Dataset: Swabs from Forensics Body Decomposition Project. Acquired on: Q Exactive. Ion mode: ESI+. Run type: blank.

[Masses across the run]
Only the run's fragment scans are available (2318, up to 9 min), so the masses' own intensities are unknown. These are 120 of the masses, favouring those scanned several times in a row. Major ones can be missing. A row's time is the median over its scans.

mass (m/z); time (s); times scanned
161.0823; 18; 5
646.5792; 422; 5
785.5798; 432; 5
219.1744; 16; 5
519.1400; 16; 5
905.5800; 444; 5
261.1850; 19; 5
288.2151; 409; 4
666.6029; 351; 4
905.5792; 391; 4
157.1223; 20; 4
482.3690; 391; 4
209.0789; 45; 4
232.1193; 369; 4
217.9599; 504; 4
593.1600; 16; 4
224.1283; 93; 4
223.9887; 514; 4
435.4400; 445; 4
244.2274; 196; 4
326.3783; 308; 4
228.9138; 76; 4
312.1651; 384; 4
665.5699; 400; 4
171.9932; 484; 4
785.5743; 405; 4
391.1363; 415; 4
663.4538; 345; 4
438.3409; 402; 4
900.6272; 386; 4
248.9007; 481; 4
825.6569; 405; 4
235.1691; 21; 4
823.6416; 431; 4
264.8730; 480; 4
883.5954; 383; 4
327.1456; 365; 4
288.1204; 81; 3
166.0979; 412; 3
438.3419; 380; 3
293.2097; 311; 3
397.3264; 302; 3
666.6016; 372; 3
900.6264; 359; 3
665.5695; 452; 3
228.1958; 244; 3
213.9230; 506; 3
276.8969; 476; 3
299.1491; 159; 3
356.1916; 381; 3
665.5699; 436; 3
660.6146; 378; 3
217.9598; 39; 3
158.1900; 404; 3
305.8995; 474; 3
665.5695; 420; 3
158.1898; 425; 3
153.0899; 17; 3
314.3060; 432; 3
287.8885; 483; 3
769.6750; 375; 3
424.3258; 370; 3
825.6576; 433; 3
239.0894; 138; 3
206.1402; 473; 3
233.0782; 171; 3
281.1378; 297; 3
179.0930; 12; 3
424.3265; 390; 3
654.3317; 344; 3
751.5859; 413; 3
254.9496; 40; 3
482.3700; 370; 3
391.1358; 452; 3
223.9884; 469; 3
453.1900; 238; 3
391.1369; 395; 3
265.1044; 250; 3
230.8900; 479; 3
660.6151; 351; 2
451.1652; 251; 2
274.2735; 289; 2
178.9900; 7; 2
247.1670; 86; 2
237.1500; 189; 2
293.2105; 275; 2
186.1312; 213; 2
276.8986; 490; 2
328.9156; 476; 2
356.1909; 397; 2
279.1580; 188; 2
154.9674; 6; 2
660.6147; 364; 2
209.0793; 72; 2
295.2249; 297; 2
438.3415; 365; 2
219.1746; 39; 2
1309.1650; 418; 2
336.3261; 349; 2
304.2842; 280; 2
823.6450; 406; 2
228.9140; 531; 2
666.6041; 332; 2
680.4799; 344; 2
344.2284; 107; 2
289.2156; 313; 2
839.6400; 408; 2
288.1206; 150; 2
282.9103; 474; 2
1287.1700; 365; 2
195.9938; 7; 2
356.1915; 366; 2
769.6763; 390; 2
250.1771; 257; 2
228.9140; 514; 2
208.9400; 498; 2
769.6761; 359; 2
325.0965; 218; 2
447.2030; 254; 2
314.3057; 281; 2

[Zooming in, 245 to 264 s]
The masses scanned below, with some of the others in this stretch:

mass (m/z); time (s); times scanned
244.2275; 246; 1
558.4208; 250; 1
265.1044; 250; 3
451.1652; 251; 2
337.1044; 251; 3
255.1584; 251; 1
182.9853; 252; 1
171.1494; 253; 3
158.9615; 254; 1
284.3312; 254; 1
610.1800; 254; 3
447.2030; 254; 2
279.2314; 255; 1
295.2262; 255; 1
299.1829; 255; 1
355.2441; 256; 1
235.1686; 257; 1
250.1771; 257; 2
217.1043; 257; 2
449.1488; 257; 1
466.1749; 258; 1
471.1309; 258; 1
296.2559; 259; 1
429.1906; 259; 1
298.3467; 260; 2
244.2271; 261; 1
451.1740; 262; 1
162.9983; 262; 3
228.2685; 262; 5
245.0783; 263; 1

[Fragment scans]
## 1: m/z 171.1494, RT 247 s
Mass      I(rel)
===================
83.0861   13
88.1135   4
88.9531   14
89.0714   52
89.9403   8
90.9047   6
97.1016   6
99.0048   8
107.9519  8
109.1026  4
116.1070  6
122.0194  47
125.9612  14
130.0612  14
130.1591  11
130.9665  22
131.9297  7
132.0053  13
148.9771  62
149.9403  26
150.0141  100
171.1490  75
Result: Tentative composition C9H19N2O+. This spectrum alone may not be enough to confirm it. Much of the strong signal is not assigned to this ion.

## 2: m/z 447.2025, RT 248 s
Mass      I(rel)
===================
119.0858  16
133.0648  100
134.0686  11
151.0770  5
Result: Likely formula C24H30O8 ([M+H]+, ion C24H31O8+). (p = 0.89).
Peak formulas, by exact mass:
119.0858 = C9H11+
133.0648 = C9H9O+

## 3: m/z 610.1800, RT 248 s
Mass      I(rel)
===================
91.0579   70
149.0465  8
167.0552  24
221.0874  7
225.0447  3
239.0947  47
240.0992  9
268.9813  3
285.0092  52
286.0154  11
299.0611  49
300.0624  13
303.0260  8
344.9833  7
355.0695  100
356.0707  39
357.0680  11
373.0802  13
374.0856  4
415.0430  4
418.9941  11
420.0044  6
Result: Likely siloxane background ion. (p = 0.95)

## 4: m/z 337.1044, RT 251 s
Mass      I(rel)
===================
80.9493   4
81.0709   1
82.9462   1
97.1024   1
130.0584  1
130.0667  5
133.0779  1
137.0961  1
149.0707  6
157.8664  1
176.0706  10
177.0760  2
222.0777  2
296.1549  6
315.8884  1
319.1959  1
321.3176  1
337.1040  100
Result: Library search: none. No formula scored well. Fragments with one fitting formula: 97.1024 C7H13+, 81.0709 C6H9+.

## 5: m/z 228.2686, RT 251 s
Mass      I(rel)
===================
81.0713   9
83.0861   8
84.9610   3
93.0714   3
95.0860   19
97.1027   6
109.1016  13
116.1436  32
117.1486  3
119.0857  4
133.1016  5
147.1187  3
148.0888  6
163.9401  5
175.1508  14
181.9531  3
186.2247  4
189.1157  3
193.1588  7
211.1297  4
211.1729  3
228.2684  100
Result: Ion formula C15H34N+; adduct and structure open.

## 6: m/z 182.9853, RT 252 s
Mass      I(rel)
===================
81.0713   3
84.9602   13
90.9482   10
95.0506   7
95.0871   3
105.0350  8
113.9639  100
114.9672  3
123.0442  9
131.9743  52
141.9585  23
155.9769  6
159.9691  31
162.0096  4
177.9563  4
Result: Likely inorganic or metal-containing ion. (p = 0.80)

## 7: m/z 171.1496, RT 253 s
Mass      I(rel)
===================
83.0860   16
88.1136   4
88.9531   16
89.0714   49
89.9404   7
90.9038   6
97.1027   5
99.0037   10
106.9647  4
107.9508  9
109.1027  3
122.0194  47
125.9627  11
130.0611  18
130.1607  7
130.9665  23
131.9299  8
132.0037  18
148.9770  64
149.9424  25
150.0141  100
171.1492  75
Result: Tentative composition C9H19N2O+. This spectrum alone may not be enough to confirm it. Much of the strong signal is not assigned to this ion.

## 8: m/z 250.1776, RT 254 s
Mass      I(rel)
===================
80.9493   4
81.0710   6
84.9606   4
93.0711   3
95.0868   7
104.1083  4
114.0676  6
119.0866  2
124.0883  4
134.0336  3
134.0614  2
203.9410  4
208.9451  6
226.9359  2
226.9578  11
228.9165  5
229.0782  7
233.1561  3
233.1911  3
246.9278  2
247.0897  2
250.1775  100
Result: Ion formula C13H25NNaO2+; adduct and structure open. Another ion of the same compound would help confirm this.

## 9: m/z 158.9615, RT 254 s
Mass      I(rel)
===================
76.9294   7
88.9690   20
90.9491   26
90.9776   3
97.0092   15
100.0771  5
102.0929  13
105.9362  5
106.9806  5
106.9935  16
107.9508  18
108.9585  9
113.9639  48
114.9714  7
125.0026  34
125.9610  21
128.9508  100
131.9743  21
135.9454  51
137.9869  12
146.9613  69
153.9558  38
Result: Likely salt cluster ion. (p = 0.80)

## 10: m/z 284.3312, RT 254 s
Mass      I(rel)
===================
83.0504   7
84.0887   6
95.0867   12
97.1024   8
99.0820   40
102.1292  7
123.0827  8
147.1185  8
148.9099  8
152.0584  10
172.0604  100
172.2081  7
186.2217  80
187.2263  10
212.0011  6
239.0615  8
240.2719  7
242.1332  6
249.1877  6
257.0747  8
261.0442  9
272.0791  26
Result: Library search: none. No formula scored well.

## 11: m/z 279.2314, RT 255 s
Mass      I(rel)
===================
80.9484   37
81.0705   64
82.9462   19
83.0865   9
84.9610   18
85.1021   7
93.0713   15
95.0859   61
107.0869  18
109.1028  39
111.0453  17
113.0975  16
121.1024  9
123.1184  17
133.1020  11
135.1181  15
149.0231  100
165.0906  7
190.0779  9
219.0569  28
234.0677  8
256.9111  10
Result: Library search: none. No formula scored well. Fragments with one fitting formula: 135.1181 C10H15+, 133.1020 C10H13+, 121.1024 C9H13+, 111.0453 C6H7O2+, 95.0859 C7H11+, 85.1021 C6H13+, 83.0865 C6H11+, 81.0705 C6H9+.

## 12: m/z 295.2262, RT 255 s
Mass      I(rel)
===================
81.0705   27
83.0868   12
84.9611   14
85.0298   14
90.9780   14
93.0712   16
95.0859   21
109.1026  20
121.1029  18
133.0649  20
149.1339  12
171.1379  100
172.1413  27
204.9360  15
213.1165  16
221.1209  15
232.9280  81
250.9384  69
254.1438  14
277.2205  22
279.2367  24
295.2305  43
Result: Ion formula C18H31O3+; adduct and structure open. Much of the strong signal is not assigned to this ion.

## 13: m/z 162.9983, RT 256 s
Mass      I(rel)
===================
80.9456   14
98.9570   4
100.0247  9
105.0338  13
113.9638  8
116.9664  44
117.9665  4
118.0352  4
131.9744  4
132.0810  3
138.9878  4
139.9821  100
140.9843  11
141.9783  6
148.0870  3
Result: Likely inorganic or metal-containing ion. (p = 0.80)

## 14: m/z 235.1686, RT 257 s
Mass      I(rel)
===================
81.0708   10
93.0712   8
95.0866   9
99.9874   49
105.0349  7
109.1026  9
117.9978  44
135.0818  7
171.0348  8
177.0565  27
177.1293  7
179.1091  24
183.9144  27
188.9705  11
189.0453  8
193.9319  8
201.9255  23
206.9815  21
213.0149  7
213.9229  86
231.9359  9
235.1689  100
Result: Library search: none. No formula scored well. Fragments with one fitting formula: 135.0818 C9H11O+, 95.0866 C7H11+, 81.0708 C6H9+.

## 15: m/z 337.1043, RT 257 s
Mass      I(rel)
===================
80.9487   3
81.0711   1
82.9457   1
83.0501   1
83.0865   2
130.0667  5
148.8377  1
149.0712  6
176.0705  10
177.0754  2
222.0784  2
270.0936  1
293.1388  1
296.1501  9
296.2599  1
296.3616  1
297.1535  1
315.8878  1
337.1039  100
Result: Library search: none. No formula scored well. Fragments with one fitting formula: 83.0865 C6H11+, 83.0501 C5H7O+, 81.0711 C6H9+.

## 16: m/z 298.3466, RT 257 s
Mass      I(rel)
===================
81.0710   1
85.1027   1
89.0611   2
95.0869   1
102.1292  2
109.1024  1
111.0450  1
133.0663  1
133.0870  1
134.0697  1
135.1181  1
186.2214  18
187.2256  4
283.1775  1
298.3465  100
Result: Ion formula C20H44N+; adduct and structure open. This scan alone may not settle the call. (p = 0.96).
Peak formulas, by exact mass:
186.2214 = C12H28N+ loss of C8H16
298.3465 = C20H44N+ (precursor)

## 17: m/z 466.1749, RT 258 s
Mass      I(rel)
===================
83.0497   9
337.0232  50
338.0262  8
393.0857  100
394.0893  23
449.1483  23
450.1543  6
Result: Tentative composition C19H34NO8P2+. Another ion of the same compound would help confirm this. (p = 0.68).
Peak formulas, by exact mass:
83.0497 = C5H7O+
337.0232 = C11H15O8P2+ loss of C8H19N
393.0857 = C15H23O8P2+ loss of C4H11N
449.1483 = C19H31O8P2+ loss of NH3

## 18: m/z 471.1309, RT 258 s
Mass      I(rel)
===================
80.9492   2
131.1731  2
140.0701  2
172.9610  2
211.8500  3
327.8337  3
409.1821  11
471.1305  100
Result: Tentative composition C19H30NaO8P2+. Another ion of the same compound would help confirm this.

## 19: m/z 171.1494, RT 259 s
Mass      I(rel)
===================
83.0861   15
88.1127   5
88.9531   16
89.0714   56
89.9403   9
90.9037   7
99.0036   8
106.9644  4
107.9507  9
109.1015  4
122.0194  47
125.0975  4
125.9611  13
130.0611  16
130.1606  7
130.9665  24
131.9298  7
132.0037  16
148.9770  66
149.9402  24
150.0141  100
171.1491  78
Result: Tentative composition C9H19N2O+. This spectrum alone may not be enough to confirm it. Much of the strong signal is not assigned to this ion.

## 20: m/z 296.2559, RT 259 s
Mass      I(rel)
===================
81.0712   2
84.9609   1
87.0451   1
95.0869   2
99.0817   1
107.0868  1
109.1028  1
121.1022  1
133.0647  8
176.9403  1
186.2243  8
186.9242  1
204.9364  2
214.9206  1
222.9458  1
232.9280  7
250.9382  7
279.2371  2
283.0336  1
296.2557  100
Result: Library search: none. No formula scored well. Fragments with one fitting formula: 87.0451 C4H7O2+.

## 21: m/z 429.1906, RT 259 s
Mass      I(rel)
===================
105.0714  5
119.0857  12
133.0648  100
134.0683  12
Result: Tentative composition C24H29O7+. (p = 0.88).
Peak formulas, by exact mass:
119.0857 = C9H11+
133.0648 = C9H9O+

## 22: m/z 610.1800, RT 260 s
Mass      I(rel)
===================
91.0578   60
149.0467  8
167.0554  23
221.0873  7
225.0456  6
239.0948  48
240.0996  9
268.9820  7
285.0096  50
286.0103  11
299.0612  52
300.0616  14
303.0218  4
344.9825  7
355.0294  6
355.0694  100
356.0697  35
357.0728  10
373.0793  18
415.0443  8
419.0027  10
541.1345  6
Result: Likely siloxane background ion. (p = 0.95)

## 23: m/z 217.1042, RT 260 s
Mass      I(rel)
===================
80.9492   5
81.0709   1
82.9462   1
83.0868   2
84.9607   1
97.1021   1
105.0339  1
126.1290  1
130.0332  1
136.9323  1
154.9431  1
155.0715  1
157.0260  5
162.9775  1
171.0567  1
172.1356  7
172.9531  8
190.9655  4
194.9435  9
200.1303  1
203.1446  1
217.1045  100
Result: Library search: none. No formula scored well. Fragments with one fitting formula: 81.0709 C6H9+.

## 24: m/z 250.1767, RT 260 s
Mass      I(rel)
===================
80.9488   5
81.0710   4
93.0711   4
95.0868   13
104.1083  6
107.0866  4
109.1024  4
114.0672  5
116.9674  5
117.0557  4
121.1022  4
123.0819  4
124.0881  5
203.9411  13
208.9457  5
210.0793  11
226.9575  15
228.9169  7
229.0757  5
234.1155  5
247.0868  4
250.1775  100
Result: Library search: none. No formula scored well. Fragments with one fitting formula: 117.0557 C5H9O3+, 104.1083 C5H14NO+.

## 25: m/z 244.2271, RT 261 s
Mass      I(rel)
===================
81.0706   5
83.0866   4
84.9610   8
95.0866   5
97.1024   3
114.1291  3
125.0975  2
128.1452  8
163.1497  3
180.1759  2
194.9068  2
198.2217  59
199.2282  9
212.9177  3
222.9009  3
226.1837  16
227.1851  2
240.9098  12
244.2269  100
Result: Likely formula C14H29NO2 ([M+H]+, ion C14H30NO2+). (p = 0.82).
Peak formulas, by exact mass:
81.0706 = C6H9+
83.0866 = C6H11+ loss of C8H19NO2
95.0866 = C7H11+
97.1024 = C7H13+ loss of C7H17NO2
180.1759 = C12H22N+
198.2217 = C13H28N+ loss of CH2O2
244.2269 = C14H30NO2+ (precursor)
Possible structures for C14H29NO2 [M+H]+ (probability):
CCCCCCCCNC(C(=O)O)C(C)CC (0.24)
2-Amino-tetradecanoic acid, CCCCCCCCCCCCC(N)C(=O)O (0.05)
CCCCCCNC(CCCCCC)C(=O)O (in silico) (0.03)
CCCCCCCNC(CCCCC)C(=O)O (in silico) (0.03)
something else (0.65)

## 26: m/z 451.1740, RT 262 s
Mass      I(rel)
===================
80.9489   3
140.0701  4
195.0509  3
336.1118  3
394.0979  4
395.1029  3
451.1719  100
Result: Tentative composition C24H28NaO7+. Another ion of the same compound would help confirm this.

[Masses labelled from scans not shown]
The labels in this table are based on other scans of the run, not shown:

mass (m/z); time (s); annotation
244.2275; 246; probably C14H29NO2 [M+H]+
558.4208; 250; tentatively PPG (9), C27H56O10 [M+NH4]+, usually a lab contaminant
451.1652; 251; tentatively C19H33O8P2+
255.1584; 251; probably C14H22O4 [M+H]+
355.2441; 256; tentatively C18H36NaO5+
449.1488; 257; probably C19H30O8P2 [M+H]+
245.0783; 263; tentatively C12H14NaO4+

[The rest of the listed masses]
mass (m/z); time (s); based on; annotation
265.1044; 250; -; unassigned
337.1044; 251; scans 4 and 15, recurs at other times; unassigned (perhaps background, or a peak's tail)
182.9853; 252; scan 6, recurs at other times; probably an inorganic or metal-containing ion (perhaps background, or a peak's tail)
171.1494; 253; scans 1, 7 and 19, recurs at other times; tentatively C9H19N2O+ (the spectrum may be mixed) (perhaps background, or a peak's tail)
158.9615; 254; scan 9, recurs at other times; probably a salt cluster ion (perhaps background, or a peak's tail)
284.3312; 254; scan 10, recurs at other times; unassigned (perhaps background, or a peak's tail)
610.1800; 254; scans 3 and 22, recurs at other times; probably a siloxane background ion (perhaps background, or a peak's tail)
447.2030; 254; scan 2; probably C24H30O8 [M+H]+
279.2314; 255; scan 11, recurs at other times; unassigned (perhaps background, or a peak's tail)
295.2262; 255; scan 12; probably C18H31O3+ (the spectrum may be mixed)
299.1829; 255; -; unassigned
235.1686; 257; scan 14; unassigned
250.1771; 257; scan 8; probably C13H25NNaO2+
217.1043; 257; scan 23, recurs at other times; unassigned (perhaps background, or a peak's tail)
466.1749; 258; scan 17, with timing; probably [M+NH4]+ of the molecule that gives 449.1488 (C19H30O8P2)
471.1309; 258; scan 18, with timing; probably [M+Na]+ of the molecule that gives 449.1488 (C19H30O8P2)
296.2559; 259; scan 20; unassigned
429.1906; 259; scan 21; tentatively C24H29O7+
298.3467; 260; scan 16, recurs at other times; probably C20H44N+ (perhaps background, or a peak's tail)
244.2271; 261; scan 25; probably C14H29NO2 [M+H]+
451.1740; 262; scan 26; tentatively C24H28NaO7+
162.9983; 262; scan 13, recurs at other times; probably an inorganic or metal-containing ion (perhaps background, or a peak's tail)
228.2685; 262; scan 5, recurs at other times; probably C15H34N+ (perhaps background, or a peak's tail)

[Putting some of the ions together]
- At 257 s, 3 masses probably come from one molecule, C19H30O8P2: 449.1488 [M+H]+, 471.1309 [M+Na]+ and 466.1749 [M+NH4]+.